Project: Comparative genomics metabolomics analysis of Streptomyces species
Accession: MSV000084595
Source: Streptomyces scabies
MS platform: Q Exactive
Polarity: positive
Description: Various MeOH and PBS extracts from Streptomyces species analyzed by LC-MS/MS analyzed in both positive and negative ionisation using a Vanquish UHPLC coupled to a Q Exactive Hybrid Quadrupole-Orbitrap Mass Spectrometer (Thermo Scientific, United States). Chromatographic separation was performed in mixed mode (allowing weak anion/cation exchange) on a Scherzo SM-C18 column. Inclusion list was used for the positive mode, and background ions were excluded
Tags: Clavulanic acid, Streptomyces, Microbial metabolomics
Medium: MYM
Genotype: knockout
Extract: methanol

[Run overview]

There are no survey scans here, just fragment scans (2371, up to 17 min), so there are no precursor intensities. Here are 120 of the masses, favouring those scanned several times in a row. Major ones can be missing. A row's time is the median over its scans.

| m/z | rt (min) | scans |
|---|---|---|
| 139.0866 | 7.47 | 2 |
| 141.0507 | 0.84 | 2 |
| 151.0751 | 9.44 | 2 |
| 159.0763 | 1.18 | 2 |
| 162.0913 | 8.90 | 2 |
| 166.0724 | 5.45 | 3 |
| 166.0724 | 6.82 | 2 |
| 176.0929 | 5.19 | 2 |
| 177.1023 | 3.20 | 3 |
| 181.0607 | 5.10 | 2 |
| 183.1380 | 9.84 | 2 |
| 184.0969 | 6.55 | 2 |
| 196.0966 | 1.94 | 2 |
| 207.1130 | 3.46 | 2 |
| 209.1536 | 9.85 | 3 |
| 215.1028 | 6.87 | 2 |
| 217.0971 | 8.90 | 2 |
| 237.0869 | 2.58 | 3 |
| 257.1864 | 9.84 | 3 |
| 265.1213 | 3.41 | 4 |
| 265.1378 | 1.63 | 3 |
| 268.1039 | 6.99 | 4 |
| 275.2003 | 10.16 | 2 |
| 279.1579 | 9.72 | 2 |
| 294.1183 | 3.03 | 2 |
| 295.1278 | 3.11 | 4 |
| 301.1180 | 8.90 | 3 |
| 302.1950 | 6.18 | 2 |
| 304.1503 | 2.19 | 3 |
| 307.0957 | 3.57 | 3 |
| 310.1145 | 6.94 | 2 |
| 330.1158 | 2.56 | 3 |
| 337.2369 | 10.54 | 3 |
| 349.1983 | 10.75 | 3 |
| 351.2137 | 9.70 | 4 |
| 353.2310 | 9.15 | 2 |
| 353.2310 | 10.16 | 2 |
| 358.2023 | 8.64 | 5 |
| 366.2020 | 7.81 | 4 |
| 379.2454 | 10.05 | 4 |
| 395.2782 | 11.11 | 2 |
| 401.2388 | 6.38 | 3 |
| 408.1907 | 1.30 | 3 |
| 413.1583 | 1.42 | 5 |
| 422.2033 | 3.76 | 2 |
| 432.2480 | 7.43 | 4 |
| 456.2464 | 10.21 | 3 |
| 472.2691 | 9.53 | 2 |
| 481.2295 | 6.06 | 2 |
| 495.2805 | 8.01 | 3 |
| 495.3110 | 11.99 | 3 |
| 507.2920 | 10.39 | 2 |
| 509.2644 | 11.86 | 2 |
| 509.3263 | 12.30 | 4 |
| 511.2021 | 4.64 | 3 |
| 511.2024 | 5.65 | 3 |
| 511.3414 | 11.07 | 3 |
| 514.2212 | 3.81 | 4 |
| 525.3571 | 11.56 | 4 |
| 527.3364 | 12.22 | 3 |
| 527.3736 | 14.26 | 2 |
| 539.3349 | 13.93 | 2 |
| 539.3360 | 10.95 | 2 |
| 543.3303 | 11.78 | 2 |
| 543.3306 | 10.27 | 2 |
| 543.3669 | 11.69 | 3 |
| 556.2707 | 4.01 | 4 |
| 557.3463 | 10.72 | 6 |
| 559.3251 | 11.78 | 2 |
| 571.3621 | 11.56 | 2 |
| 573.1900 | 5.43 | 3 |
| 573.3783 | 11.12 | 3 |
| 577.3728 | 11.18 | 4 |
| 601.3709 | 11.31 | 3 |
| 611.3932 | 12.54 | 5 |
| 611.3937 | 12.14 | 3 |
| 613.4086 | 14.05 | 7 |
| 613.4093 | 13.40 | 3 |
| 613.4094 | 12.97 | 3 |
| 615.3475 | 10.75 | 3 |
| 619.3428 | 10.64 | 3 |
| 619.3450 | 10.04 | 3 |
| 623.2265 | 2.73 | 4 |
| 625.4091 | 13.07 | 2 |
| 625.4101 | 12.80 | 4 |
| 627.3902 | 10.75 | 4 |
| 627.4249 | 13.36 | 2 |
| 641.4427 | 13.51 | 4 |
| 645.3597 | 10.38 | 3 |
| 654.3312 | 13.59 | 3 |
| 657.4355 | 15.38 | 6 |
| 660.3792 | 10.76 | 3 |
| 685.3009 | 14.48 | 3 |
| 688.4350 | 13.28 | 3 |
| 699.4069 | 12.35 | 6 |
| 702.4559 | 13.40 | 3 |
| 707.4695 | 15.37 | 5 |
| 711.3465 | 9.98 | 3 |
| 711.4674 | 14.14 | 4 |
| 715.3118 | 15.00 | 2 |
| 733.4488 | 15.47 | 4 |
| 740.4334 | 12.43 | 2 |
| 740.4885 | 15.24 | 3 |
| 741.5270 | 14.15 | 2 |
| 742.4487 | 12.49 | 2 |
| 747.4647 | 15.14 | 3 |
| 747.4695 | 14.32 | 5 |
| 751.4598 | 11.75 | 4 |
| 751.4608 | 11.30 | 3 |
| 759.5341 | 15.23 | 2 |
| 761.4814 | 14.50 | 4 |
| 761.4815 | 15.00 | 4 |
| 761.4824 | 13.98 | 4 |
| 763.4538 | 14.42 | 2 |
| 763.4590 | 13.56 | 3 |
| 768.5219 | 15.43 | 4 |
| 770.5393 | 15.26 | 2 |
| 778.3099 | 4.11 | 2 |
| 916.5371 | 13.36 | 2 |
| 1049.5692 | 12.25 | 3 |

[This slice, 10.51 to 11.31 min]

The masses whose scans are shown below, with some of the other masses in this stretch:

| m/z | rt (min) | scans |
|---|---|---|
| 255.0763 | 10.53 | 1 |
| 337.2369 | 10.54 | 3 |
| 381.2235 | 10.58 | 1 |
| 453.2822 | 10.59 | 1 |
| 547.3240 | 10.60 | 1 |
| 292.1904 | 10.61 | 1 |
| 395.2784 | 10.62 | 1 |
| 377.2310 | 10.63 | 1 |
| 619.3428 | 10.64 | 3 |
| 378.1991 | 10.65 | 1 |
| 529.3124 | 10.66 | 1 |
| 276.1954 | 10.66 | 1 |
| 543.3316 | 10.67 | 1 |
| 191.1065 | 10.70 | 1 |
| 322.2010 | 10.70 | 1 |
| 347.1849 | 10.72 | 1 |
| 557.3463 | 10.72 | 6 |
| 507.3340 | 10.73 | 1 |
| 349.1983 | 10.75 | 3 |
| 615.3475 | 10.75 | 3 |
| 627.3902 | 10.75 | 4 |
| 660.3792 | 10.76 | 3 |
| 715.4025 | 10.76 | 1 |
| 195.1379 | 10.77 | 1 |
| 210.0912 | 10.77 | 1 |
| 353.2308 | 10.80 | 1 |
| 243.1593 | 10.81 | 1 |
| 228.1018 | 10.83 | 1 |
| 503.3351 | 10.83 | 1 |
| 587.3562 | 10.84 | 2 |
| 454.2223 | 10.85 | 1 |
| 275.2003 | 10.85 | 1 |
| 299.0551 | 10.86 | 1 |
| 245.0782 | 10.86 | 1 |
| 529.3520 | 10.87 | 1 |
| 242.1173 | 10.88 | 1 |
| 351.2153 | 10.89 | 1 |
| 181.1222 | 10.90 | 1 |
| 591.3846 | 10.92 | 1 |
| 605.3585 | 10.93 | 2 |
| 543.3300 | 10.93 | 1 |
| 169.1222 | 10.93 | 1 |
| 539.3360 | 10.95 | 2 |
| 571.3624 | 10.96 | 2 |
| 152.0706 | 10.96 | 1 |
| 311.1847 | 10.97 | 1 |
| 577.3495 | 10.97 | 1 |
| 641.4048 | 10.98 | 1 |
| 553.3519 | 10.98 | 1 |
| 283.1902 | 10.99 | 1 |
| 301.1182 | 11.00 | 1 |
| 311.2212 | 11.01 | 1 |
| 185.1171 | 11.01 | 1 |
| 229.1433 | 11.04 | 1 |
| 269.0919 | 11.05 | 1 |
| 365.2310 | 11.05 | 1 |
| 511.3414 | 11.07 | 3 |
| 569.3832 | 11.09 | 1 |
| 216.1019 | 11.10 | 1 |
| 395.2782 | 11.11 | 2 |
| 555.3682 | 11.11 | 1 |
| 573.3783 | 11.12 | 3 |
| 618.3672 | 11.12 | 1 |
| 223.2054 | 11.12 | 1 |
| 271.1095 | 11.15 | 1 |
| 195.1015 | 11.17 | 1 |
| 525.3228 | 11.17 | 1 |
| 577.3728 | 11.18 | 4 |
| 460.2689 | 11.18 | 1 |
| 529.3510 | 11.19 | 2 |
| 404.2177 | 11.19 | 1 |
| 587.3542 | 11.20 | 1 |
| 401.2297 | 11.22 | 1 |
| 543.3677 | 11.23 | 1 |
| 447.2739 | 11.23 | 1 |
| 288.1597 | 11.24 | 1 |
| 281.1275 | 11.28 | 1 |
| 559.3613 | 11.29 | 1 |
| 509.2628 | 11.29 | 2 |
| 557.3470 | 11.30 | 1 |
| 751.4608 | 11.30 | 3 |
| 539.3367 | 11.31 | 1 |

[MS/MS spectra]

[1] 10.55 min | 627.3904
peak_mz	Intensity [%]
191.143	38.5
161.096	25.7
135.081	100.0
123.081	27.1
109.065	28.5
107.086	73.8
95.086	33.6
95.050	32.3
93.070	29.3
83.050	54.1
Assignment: Level 3: related to the [M+H]+ ion of carbenoxolone, CC1(C(=O)O)CCC2(C)CCC3(C)C(=CC(=O)C4C5(C)CCC(OC(=O)CCC(=O)O)C(C)(C)C5CCC43C)C2C1, with +C3H4O (+56.0262 Da). So [M+H]+ of C37H54O8. The scaffold is a hypothesis.
Peak formulas, by exact mass: 83.050: C5H7O+ | 93.070: C7H9+ | 95.050: C6H7O+ | 95.086: C7H11+ | 107.086: C8H11+ | 109.065: C7H9O+ | 123.081: C8H11O+ | 135.081: C9H11O+ | 161.096: C11H13O+ | 191.143: C13H19O+

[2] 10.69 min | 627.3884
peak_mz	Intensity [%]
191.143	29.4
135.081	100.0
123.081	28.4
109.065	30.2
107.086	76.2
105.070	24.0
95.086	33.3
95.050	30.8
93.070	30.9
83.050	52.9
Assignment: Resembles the [M+H]+ spectrum of carbenoxolone (CC1(C(=O)O)CCC2(C)CCC3(C)C(=CC(=O)C4C5(C)CCC(OC(=O)CCC(=O)O)C(C)(C)C5CCC43C)C2C1, m/z 571.3629); the precursor differs by +C3H4O. Formula C37H54O8, [M+H]+. The scaffold is a hypothesis.
Peak formulas, by exact mass: 83.050: C5H7O+ | 93.070: C7H9+ | 95.050: C6H7O+ | 95.086: C7H11+ | 105.070: C8H9+ | 107.086: C8H11+ | 109.065: C7H9O+ | 123.081: C8H11O+ | 135.081: C9H11O+ | 191.143: C13H19O+

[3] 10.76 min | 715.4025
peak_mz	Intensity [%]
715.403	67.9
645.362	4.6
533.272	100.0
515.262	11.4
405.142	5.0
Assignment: Likely formula C38H60O11 ([M+Na]+, ion C38H60NaO11+).
Peak formulas, by exact mass: 515.262: C27H40NaO8+ | 533.272: C27H42NaO9+ (loss of C11H18O2) | 645.362: C34H54NaO10+ (loss of C4H6O) | 715.403: C38H60NaO11+ precursor

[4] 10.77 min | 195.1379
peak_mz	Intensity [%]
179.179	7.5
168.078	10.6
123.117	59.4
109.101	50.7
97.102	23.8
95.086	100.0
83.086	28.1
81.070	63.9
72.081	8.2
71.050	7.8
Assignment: Composition C12H19O2+; not identified further.
Peak formulas, by exact mass: 71.050: C4H7O+ (loss of C8H12O) | 81.070: C6H9+ (loss of C6H10O2) | 83.086: C6H11+ (loss of C6H8O2) | 95.086: C7H11+ (loss of C5H8O2) | 97.102: C7H13+ (loss of C5H6O2) | 109.101: C8H13+ (loss of C4H6O2) | 123.117: C9H15+ (loss of C3H4O2)

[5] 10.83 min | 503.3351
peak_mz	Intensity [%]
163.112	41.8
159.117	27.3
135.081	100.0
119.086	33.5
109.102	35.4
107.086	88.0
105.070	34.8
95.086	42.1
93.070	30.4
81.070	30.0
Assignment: Composition C30H47O6+; not identified further.
Peak formulas, by exact mass: 81.070: C6H9+ | 93.070: C7H9+ | 95.086: C7H11+ | 105.070: C8H9+ | 107.086: C8H11+ | 109.102: C8H13+ | 119.086: C9H11+ | 135.081: C9H11O+ | 159.117: C12H15+ | 163.112: C11H15O+

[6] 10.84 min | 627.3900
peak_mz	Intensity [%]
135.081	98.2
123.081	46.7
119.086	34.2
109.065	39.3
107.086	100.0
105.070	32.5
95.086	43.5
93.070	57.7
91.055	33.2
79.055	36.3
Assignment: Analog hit: carbenoxolone | CC1(C(=O)O)CCC2(C)CCC3(C)C(=CC(=O)C4C5(C)CCC(OC(=O)CCC(=O)O)C(C)(C)C5CCC43C)C2C1 | [M+H]+ | delta +56.0262 | +C3H4O. Ion C37H55O8+, neutral C37H54O8. The scaffold is a hypothesis.
Peak formulas, by exact mass: 79.055: C6H7+ | 91.055: C7H7+ | 93.070: C7H9+ | 95.086: C7H11+ | 105.070: C8H9+ | 107.086: C8H11+ | 109.065: C7H9O+ | 119.086: C9H11+ | 123.081: C8H11O+ | 135.081: C9H11O+

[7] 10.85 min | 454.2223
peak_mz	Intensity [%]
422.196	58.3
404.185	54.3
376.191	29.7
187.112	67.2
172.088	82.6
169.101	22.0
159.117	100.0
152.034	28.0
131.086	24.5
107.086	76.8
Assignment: Composition C26H32NO6+; not identified further.
Peak formulas, by exact mass: 107.086: C8H11+ | 131.086: C10H11+ | 152.034: C7H6NO3+ | 159.117: C12H15+ | 169.101: C13H13+ | 172.088: C12H12O+• | 187.112: C13H15O+ | 376.191: C24H26NO3+ (loss of C2H6O3) | 404.185: C25H26NO4+ | 422.196: C25H28NO5+ (loss of CH4O)

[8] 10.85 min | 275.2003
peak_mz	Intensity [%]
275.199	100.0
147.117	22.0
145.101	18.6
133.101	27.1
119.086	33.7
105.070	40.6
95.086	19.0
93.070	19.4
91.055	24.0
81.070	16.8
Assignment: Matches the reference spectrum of FA 18:4+1O. Formula C18H28O3, ion [M+H-H2O]+, structure CCC=CCC1C(=O)C=CC1CCCCCCCC(=O)O. Alternative with the same formula: FA 18:4;O.
Peak formulas, by exact mass: 81.070: C6H9+ (loss of C12H18O2) | 91.055: C7H7+ (loss of C11H20O2) | 93.070: C7H9+ (loss of C11H18O2) | 95.086: C7H11+ (loss of C11H16O2) | 105.070: C8H9+ (loss of C10H18O2) | 119.086: C9H11+ (loss of C9H16O2) | 133.101: C10H13+ (loss of C8H14O2) | 145.101: C11H13+ (loss of C7H14O2) | 147.117: C11H15+ (loss of C7H12O2) | 275.199: C18H27O2+ precursor

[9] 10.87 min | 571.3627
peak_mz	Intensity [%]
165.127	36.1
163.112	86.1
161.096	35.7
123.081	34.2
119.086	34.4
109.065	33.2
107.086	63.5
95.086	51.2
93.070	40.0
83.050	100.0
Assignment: Likely formula C34H50O7 ([M+H]+, ion C34H51O7+).
Peak formulas, by exact mass: 83.050: C5H7O+ | 93.070: C7H9+ | 95.086: C7H11+ | 107.086: C8H11+ | 109.065: C7H9O+ | 119.086: C9H11+ | 123.081: C8H11O+ | 161.096: C11H13O+ | 163.112: C11H15O+ | 165.127: C11H17O+
Ranked candidates for C34H50O7 [M+H]+: carbenoxolone, CC1(C(=O)O)CCC2(C)CCC3(C)C(=CC(=O)C4C5(C)CCC(OC(=O)CCC(=O)O)C(C)(C)C5CCC43C)C2C1 19% | not listed 81%

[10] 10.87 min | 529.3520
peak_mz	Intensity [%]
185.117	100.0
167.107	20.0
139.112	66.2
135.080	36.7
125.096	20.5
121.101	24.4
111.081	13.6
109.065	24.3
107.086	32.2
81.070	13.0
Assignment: Composition C32H49O6+; not identified further.
Peak formulas, by exact mass: 81.070: C6H9+ | 107.086: C8H11+ | 109.065: C7H9O+ | 111.081: C7H11O+ | 121.101: C9H13+ | 125.096: C8H13O+ | 135.080: C9H11O+ | 139.112: C9H15O+ | 167.107: C10H15O2+ | 185.117: C10H17O3+

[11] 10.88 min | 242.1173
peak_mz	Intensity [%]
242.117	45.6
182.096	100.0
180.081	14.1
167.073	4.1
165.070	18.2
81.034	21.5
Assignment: Composition C15H16NO2+; not identified further.
Peak formulas, by exact mass: 81.034: C5H5O+ (loss of C10H11NO) | 165.070: C13H9+ (loss of C2H7NO2) | 180.081: C13H10N+ (loss of C2H6O2) | 182.096: C13H12N+ (loss of C2H4O2) | 242.117: C15H16NO2+ precursor

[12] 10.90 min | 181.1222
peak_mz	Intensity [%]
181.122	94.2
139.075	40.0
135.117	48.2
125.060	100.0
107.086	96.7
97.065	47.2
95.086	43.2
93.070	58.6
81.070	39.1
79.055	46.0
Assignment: Likely formula C11H16O2 ([M+H]+, ion C11H17O2+).
Peak formulas, by exact mass: 79.055: C6H7+ (loss of C5H10O2) | 81.070: C6H9+ (loss of C5H8O2) | 93.070: C7H9+ (loss of C4H8O2) | 95.086: C7H11+ (loss of C4H6O2) | 97.065: C6H9O+ (loss of C5H8O) | 107.086: C8H11+ (loss of C3H6O2) | 125.060: C7H9O2+ (loss of C4H8) | 135.117: C10H15+ (loss of CH2O2) | 139.075: C8H11O2+ (loss of C3H6) | 181.122: C11H17O2+ precursor

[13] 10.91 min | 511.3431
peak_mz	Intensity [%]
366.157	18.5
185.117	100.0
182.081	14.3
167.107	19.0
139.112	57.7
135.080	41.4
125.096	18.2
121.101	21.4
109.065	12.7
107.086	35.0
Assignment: Composition C32H47O5+; not identified further.
Peak formulas, by exact mass: 107.086: C8H11+ | 109.065: C7H9O+ | 121.101: C9H13+ | 125.096: C8H13O+ | 135.080: C9H11O+ | 139.112: C9H15O+ | 167.107: C10H15O2+ | 185.117: C10H17O3+

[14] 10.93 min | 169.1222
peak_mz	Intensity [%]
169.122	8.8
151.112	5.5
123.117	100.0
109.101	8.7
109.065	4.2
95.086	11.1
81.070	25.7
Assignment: Likely formula C10H16O2 ([M+H]+, ion C10H17O2+).
Peak formulas, by exact mass: 81.070: C6H9+ (loss of C4H8O2) | 95.086: C7H11+ (loss of C3H6O2) | 109.065: C7H9O+ (loss of C3H8O) | 109.101: C8H13+ (loss of C2H4O2) | 123.117: C9H15+ (loss of CH2O2) | 151.112: C10H15O+ (loss of H2O) | 169.122: C10H17O2+ precursor
Ranked candidates for C10H16O2 [M+H]+: Chrysanthemic acid, CC(C)=CC1C(C(=O)O)C1(C)C 7% | CC1COC(=O)C2C(C)CCC12 7% | not listed 86%

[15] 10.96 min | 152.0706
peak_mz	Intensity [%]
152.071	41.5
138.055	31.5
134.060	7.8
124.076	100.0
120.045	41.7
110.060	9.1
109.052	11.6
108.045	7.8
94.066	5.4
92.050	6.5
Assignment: Composition C8H10NO2+; not identified further.
Peak formulas, by exact mass: 92.050: C6H6N+ (loss of C2H4O2) | 94.066: C6H8N+ (loss of C2H2O2) | 108.045: C6H6NO+ (loss of C2H4O) | 109.052: C6H7NO+• | 110.060: C6H8NO+ (loss of C2H2O) | 120.045: C7H6NO+ (loss of CH4O) | 124.076: C7H10NO+ (loss of CO) | 134.060: C8H8NO+ (loss of H2O) | 138.055: C7H8NO2+ (loss of CH2) | 152.071: C8H10NO2+ precursor

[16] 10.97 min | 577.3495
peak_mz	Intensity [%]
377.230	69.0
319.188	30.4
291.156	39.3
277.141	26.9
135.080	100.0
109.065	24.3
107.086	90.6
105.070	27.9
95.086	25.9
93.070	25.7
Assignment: Ion formula probably C34H50NaO6+. This ion alone may not settle the call.
Peak formulas, by exact mass: 93.070: C7H9+ | 95.086: C7H11+ | 105.070: C8H9+ | 107.086: C8H11+ | 109.065: C7H9O+ | 135.080: C9H11O+ | 277.141: C14H22NaO4+ | 291.156: C15H24NaO4+ | 319.188: C17H28NaO4+ | 377.230: C20H34NaO5+

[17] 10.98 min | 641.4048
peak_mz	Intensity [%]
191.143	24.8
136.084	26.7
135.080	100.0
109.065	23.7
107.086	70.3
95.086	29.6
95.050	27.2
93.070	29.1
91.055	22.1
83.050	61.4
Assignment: Best formula C38H56O8 as [M+H]+; not identified further.
Peak formulas, by exact mass: 83.050: C5H7O+ | 91.055: C7H7+ | 93.070: C7H9+ | 95.050: C6H7O+ | 95.086: C7H11+ | 107.086: C8H11+ | 109.065: C7H9O+ | 135.080: C9H11O+ | 191.143: C13H19O+

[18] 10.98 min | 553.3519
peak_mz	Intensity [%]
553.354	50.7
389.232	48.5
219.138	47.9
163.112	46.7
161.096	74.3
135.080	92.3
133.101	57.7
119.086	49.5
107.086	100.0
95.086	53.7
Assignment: Composition C34H49O6+; not identified further.
Peak formulas, by exact mass: 95.086: C7H11+ | 107.086: C8H11+ | 119.086: C9H11+ | 133.101: C10H13+ | 135.080: C9H11O+ | 161.096: C11H13O+ | 163.112: C11H15O+ | 219.138: C14H19O2+ | 389.232: C23H33O5+ (loss of C11H16O) | 553.354: C34H49O6+ precursor

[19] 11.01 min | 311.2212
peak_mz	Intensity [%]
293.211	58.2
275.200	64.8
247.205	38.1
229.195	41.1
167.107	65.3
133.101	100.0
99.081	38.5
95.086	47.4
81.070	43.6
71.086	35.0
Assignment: Composition C18H31O4+; not identified further.
Peak formulas, by exact mass: 71.086: C5H11+ | 81.070: C6H9+ | 95.086: C7H11+ | 99.081: C6H11O+ | 133.101: C10H13+ (loss of C8H18O4) | 167.107: C10H15O2+ (loss of C8H16O2) | 229.195: C17H25+ | 247.205: C17H27O+ (loss of CH2O2 + H2O) | 275.200: C18H27O2+ (loss of 2 H2O) | 293.211: C18H29O3+ (loss of H2O)

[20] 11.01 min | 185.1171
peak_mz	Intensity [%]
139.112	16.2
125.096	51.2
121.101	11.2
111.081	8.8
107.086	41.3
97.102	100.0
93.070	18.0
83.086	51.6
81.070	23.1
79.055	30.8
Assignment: Level 3: related to the [M+H-H2O]+ ion of Brassylic acid, O=C(O)CCCCCCCCCCCC(=O)O, with -C3H6 (-42.0470 Da). That gives C10H17O3+. The formula is firmer than the structure.
Peak formulas, by exact mass: 79.055: C6H7+ (loss of C4H10O3) | 81.070: C6H9+ (loss of C4H8O3) | 83.086: C6H11+ (loss of C4H6O3) | 93.070: C7H9+ (loss of C3H8O3) | 97.102: C7H13+ (loss of C3H4O3) | 107.086: C8H11+ (loss of C2H6O3) | 111.081: C7H11O+ (loss of C3H6O2) | 121.101: C9H13+ (loss of CH2O2 + H2O) | 125.096: C8H13O+ (loss of C2H4O2) | 139.112: C9H15O+ (loss of CH2O2)

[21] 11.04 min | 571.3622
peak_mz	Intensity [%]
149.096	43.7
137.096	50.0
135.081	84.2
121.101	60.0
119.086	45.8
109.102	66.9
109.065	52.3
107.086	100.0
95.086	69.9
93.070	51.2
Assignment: Likely formula C34H50O7 ([M+H]+, ion C34H51O7+).
Peak formulas, by exact mass: 93.070: C7H9+ | 95.086: C7H11+ | 107.086: C8H11+ | 109.065: C7H9O+ | 109.102: C8H13+ | 119.086: C9H11+ | 121.101: C9H13+ | 135.081: C9H11O+ | 137.096: C9H13O+ | 149.096: C10H13O+
Ranked candidates for C34H50O7 [M+H]+: carbenoxolone, CC1(C(=O)O)CCC2(C)CCC3(C)C(=CC(=O)C4C5(C)CCC(OC(=O)CCC(=O)O)C(C)(C)C5CCC43C)C2C1 19% | not listed 81%

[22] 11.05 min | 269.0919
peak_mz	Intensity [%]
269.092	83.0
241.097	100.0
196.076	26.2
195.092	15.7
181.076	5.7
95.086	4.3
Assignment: Composition C15H13N2O3+; not identified further.
Peak formulas, by exact mass: 181.076: C12H9N2+ (loss of C3H4O3) | 195.092: C13H11N2+ (loss of C2H2O3) | 196.076: C13H10NO+ (loss of C2H3NO2) | 241.097: C14H13N2O2+ (loss of CO) | 269.092: C15H13N2O3+ precursor

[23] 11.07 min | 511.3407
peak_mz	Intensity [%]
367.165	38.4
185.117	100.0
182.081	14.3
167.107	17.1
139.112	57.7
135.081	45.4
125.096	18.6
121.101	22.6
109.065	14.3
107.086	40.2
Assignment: Composition C32H47O5+; not identified further.
Peak formulas, by exact mass: 107.086: C8H11+ | 109.065: C7H9O+ | 121.101: C9H13+ | 125.096: C8H13O+ | 135.081: C9H11O+ | 139.112: C9H15O+ | 167.107: C10H15O2+ | 185.117: C10H17O3+

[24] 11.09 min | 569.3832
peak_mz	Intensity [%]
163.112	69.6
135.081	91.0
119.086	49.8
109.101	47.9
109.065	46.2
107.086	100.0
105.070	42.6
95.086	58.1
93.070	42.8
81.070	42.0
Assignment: Ion formula probably C35H53O6+.
Peak formulas, by exact mass: 81.070: C6H9+ | 93.070: C7H9+ | 95.086: C7H11+ | 105.070: C8H9+ | 107.086: C8H11+ | 109.065: C7H9O+ | 109.101: C8H13+ | 119.086: C9H11+ | 135.081: C9H11O+ | 163.112: C11H15O+

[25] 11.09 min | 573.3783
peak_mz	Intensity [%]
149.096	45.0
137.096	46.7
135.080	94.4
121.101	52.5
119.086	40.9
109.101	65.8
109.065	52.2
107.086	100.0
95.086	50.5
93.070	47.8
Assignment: Level 3: related to the [M+H-H2O]+ ion of alisol A 24-acetate, CC(=O)OC(C(O)CC(C)C1=C2CC(O)C3C4(C)CCC(=O)C(C)(C)C4CCC3(C)C2(C)CC1)C(C)(C)O, with +C2H2O2 (+58.0055 Da). That gives C34H53O7+. Treat the relationship as a lead only.
Peak formulas, by exact mass: 93.070: C7H9+ | 95.086: C7H11+ | 107.086: C8H11+ | 109.065: C7H9O+ | 109.101: C8H13+ | 119.086: C9H11+ | 121.101: C9H13+ | 135.080: C9H11O+ | 137.096: C9H13O+ | 149.096: C10H13O+

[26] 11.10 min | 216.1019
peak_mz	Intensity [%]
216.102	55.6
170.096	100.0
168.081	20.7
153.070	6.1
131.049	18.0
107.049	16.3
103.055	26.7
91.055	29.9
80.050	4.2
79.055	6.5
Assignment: Putatively 3-phenyl-2-pyrrolylpropanoic acid (C13H13NO2, [M+H]+): C(=O)(O)C(Cc1ccccc1)n1cccc1.
Peak formulas, by exact mass: 79.055: C6H7+ (*c1ccccc1) | 80.050: C5H6N+ (loss of C8H8O2) | 91.055: C7H7+ benzyl/tropylium | 103.055: C8H7+ (loss of C5H7NO2) | 107.049: C7H7O+ (loss of C6H7NO) | 131.049: C9H7O+ (loss of C4H7NO) | 153.070: C12H9+ (loss of CH5NO2) | 168.081: C12H10N+ (loss of CH4O2) | 170.096: C12H12N+ (loss of CH2O2) | 216.102: C13H14NO2+ precursor

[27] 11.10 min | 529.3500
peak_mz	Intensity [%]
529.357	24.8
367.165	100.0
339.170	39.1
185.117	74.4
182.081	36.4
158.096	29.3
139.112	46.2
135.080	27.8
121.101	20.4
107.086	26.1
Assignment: Composition C32H49O6+; not identified further.
Peak formulas, by exact mass: 107.086: C8H11+ | 121.101: C9H13+ | 135.080: C9H11O+ | 139.112: C9H15O+ | 185.117: C10H17O3+ | 529.357: C32H49O6+ precursor

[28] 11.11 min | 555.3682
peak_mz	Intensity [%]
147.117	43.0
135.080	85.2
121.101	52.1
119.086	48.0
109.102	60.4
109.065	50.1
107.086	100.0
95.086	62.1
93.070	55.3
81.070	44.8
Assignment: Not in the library, but it fragments like Alisol C monoacetate (CC(=O)OC(CC(C)C1=C2CC(O)C3C4(C)CCC(=O)C(C)(C)C4CCC3(C)C2(C)CC1=O)C1OC1(C)C) offset by +26.0157 = +C2H2. Ion C34H51O6+, neutral C34H50O6. Likely change: C2H2 more (two carbons and a double bond). Treat the relationship as a lead only.
Peak formulas, by exact mass: 81.070: C6H9+ | 93.070: C7H9+ | 95.086: C7H11+ | 107.086: C8H11+ | 109.065: C7H9O+ | 109.102: C8H13+ | 119.086: C9H11+ | 121.101: C9H13+ | 135.080: C9H11O+ | 147.117: C11H15+

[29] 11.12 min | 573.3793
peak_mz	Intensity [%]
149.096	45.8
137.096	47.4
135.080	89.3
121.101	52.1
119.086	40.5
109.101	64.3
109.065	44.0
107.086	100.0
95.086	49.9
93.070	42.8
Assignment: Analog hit: alisol A 24-acetate | CC(=O)OC(C(O)CC(C)C1=C2CC(O)C3C4(C)CCC(=O)C(C)(C)C4CCC3(C)C2(C)CC1)C(C)(C)O | [M+H-H2O]+ | delta +58.0055 | +C2H2O2. That gives C34H53O7+. The scaffold is a hypothesis.
Peak formulas, by exact mass: 93.070: C7H9+ | 95.086: C7H11+ | 107.086: C8H11+ | 109.065: C7H9O+ | 109.101: C8H13+ | 119.086: C9H11+ | 121.101: C9H13+ | 135.080: C9H11O+ | 137.096: C9H13O+ | 149.096: C10H13O+

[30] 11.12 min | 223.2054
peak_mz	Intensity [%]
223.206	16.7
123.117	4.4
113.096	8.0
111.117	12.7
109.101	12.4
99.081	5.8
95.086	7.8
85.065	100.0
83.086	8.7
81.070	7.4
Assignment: Composition C15H27O+; not identified further.
Peak formulas, by exact mass: 81.070: C6H9+ (loss of C9H18O) | 83.086: C6H11+ (loss of C9H16O) | 85.065: C5H9O+ (loss of C10H18) | 95.086: C7H11+ (loss of C8H16O) | 99.081: C6H11O+ (loss of C9H16) | 109.101: C8H13+ (loss of C7H14O) | 111.117: C8H15+ (loss of C7H12O) | 113.096: C7H13O+ (loss of C8H14) | 123.117: C9H15+ (loss of C6H12O) | 223.206: C15H27O+ precursor

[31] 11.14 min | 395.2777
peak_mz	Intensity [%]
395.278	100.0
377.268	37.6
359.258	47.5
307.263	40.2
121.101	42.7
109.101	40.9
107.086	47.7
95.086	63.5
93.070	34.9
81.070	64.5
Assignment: Ion formula probably C23H39O5+.
Peak formulas, by exact mass: 81.070: C6H9+ | 93.070: C7H9+ | 95.086: C7H11+ | 107.086: C8H11+ | 109.101: C8H13+ | 121.101: C9H13+ | 307.263: C20H35O2+ (loss of C3H4O3) | 359.258: C23H35O3+ (loss of 2 H2O) | 377.268: C23H37O4+ (loss of H2O) | 395.278: C23H39O5+ precursor

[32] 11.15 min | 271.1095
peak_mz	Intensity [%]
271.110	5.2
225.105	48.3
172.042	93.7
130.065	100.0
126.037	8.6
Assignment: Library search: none. No formula scored well. Precursor loses CH2O2 to 225.105. Low-mass fragments fit 130.065 C9H8N+.

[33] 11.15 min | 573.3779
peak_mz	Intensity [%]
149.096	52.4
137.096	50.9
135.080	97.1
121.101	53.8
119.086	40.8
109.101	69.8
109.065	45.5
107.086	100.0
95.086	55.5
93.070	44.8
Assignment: Level 3: related to the [M+H-H2O]+ ion of alisol A 24-acetate, CC(=O)OC(C(O)CC(C)C1=C2CC(O)C3C4(C)CCC(=O)C(C)(C)C4CCC3(C)C2(C)CC1)C(C)(C)O, with +C2H2O2 (+58.0055 Da). Ion formula C34H53O7+. The scaffold is a hypothesis.
Peak formulas, by exact mass: 93.070: C7H9+ | 95.086: C7H11+ | 107.086: C8H11+ | 109.065: C7H9O+ | 109.101: C8H13+ | 119.086: C9H11+ | 121.101: C9H13+ | 135.080: C9H11O+ | 137.096: C9H13O+ | 149.096: C10H13O+

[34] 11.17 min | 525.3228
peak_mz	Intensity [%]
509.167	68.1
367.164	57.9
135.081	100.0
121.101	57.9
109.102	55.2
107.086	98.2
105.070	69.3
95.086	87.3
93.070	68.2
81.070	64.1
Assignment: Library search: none. No formula scored well. Low-mass fragments fit 135.081 C9H11O+, 121.101 C9H13+, 109.102 C8H13+, 107.086 C8H11+, 105.070 C8H9+, 95.086 C7H11+, 93.070 C7H9+, 81.070 C6H9+.

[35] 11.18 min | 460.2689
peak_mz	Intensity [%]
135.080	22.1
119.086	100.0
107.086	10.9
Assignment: Level 4: C26H38NO6+.
Peak formulas, by exact mass: 107.086: C8H11+ | 119.086: C9H11+ | 135.080: C9H11O+

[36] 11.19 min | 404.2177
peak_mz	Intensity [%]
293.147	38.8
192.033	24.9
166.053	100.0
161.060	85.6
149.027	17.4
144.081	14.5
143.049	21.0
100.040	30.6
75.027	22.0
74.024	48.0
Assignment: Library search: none. Candidate ion formulas, none certain: C21H30N3O5+, score 0.58. If right, neutral C21H29N3O5, [M+H]+. If C21H30N3O5+: fragment formulas: 161.060 C10H9O2+, 144.081 C10H10N+, 143.049 C10H7O+, 100.040 C4H6NO2+, 74.024 C2H4NO2+.

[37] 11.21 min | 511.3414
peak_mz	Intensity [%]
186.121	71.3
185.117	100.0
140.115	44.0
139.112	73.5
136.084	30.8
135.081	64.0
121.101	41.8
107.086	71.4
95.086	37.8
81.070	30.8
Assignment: Composition C32H47O5+; not identified further.
Peak formulas, by exact mass: 81.070: C6H9+ | 95.086: C7H11+ | 107.086: C8H11+ | 121.101: C9H13+ | 135.081: C9H11O+ | 139.112: C9H15O+ | 185.117: C10H17O3+

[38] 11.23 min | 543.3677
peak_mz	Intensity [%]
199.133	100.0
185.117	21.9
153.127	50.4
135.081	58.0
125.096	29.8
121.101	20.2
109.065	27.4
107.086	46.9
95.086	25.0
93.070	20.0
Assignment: Composition C33H51O6+; not identified further.
Peak formulas, by exact mass: 93.070: C7H9+ | 95.086: C7H11+ | 107.086: C8H11+ | 109.065: C7H9O+ | 121.101: C9H13+ | 125.096: C8H13O+ | 135.081: C9H11O+ | 153.127: C10H17O+ | 185.117: C10H17O3+ | 199.133: C11H19O3+

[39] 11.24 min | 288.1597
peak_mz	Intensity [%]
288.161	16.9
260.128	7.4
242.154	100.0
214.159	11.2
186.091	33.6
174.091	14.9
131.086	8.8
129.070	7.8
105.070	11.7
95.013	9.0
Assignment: Likely formula C17H21NO3 ([M+H]+, ion C17H22NO3+).
Peak formulas, by exact mass: 95.013: C5H3O2+ (loss of C12H19NO) | 105.070: C8H9+ (loss of C9H13NO3) | 129.070: C10H9+ (loss of C7H13NO3) | 131.086: C10H11+ (loss of C7H11NO3) | 174.091: C11H12NO+ (loss of C6H10O2) | 186.091: C12H12NO+ (loss of C5H10O2) | 214.159: C15H20N+ (loss of C2H2O3) | 242.154: C16H20NO+ (loss of CH2O2) | 260.128: C15H18NO3+ (loss of C2H4) | 288.161: C17H22NO3+ precursor

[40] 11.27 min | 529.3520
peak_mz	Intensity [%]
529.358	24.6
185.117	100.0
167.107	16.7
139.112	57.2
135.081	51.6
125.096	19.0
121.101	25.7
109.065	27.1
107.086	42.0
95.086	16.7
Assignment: Composition C32H49O6+; not identified further.
Peak formulas, by exact mass: 95.086: C7H11+ | 107.086: C8H11+ | 109.065: C7H9O+ | 121.101: C9H13+ | 125.096: C8H13O+ | 135.081: C9H11O+ | 139.112: C9H15O+ | 167.107: C10H15O2+ | 185.117: C10H17O3+ | 529.358: C32H49O6+ precursor

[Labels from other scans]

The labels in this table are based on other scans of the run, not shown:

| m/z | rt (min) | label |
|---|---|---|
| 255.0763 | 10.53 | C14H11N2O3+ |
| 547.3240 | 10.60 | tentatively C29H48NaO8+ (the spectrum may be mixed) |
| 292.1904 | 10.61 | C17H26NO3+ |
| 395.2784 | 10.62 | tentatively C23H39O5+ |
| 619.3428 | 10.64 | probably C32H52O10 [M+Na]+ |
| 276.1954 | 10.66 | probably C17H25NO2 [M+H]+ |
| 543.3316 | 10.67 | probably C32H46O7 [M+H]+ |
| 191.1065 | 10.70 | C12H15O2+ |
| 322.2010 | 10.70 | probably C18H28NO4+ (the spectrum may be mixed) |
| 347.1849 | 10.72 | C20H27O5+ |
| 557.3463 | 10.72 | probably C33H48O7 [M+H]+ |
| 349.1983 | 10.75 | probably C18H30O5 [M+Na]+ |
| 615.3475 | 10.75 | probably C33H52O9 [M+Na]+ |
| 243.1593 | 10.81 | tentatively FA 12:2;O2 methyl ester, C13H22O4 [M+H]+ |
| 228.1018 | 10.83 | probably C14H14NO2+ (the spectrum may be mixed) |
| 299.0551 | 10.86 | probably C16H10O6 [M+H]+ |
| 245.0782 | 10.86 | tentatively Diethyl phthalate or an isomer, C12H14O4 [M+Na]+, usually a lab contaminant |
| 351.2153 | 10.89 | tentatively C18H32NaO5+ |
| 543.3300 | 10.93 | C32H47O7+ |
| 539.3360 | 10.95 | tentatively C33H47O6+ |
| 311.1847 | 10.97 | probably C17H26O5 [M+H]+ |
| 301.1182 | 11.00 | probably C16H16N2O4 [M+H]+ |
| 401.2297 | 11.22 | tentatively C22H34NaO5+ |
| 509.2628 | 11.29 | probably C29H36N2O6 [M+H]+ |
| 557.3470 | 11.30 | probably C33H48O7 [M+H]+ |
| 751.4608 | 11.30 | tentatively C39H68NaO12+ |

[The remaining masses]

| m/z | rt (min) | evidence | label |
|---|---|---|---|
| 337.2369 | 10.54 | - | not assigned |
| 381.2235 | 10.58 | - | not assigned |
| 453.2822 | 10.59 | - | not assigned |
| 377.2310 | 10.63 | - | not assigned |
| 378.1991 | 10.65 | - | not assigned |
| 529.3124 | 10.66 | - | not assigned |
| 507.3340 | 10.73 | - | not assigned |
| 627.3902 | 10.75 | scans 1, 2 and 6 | probably C37H54O8 [M+H]+ |
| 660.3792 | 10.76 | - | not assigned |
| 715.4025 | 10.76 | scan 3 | probably C38H60O11 [M+Na]+ |
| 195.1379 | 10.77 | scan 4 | C12H19O2+ |
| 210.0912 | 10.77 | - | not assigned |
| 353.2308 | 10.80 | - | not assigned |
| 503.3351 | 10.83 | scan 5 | C30H47O6+ |
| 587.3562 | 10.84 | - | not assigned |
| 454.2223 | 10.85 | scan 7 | C26H32NO6+ |
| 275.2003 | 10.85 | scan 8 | putatively FA 18:4+1O or an isomer, C18H28O3 [M+H-H2O]+ |
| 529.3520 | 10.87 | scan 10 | C32H49O6+ |
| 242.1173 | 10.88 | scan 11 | C15H16NO2+ |
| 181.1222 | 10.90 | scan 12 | probably C11H16O2 [M+H]+ |
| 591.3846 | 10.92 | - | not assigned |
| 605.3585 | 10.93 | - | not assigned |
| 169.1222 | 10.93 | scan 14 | probably C10H16O2 [M+H]+ |
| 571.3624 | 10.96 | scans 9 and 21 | probably C34H50O7 [M+H]+ |
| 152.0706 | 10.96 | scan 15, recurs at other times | C8H10NO2+ (perhaps background, or a peak's tail) |
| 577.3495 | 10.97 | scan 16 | tentatively C34H50NaO6+ |
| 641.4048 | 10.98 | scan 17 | probably C38H56O8 [M+H]+ |
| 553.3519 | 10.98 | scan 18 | C34H49O6+ |
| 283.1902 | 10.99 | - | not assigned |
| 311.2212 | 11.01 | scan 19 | C18H31O4+ |
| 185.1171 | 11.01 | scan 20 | C10H17O3+ |
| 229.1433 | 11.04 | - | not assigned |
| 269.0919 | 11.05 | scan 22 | C15H13N2O3+ |
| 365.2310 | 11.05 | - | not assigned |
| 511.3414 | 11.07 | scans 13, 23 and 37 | C32H47O5+ |
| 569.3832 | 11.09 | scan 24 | tentatively C35H53O6+ |
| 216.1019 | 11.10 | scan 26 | putatively 3-phenyl-2-pyrrolylpropanoic acid, C13H13NO2 [M+H]+ |
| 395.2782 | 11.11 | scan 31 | tentatively C23H39O5+ |
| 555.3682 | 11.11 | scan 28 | C34H51O6+ |
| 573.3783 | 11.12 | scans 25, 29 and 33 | C34H53O7+ |
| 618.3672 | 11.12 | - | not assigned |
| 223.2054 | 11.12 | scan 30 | C15H27O+ |
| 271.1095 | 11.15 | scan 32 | not assigned |
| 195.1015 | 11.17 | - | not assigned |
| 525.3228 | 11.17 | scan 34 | not assigned |
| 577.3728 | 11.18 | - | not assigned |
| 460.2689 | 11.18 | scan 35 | C26H38NO6+ |
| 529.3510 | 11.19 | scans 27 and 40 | C32H49O6+ |
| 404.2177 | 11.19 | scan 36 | not assigned |
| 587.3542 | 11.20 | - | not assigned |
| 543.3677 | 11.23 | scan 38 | C33H51O6+ |
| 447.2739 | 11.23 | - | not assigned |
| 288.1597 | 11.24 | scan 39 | probably C17H21NO3 [M+H]+ |
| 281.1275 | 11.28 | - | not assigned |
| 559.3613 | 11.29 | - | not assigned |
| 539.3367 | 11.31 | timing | probably [M+H-H2O]+ of the molecule that gives 557.3470 (C33H48O7) |

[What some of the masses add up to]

- At 11.30 min, 2 masses probably come from one molecule, C33H48O7: 557.3470 [M+H]+ and 539.3367 [M+H-H2O]+.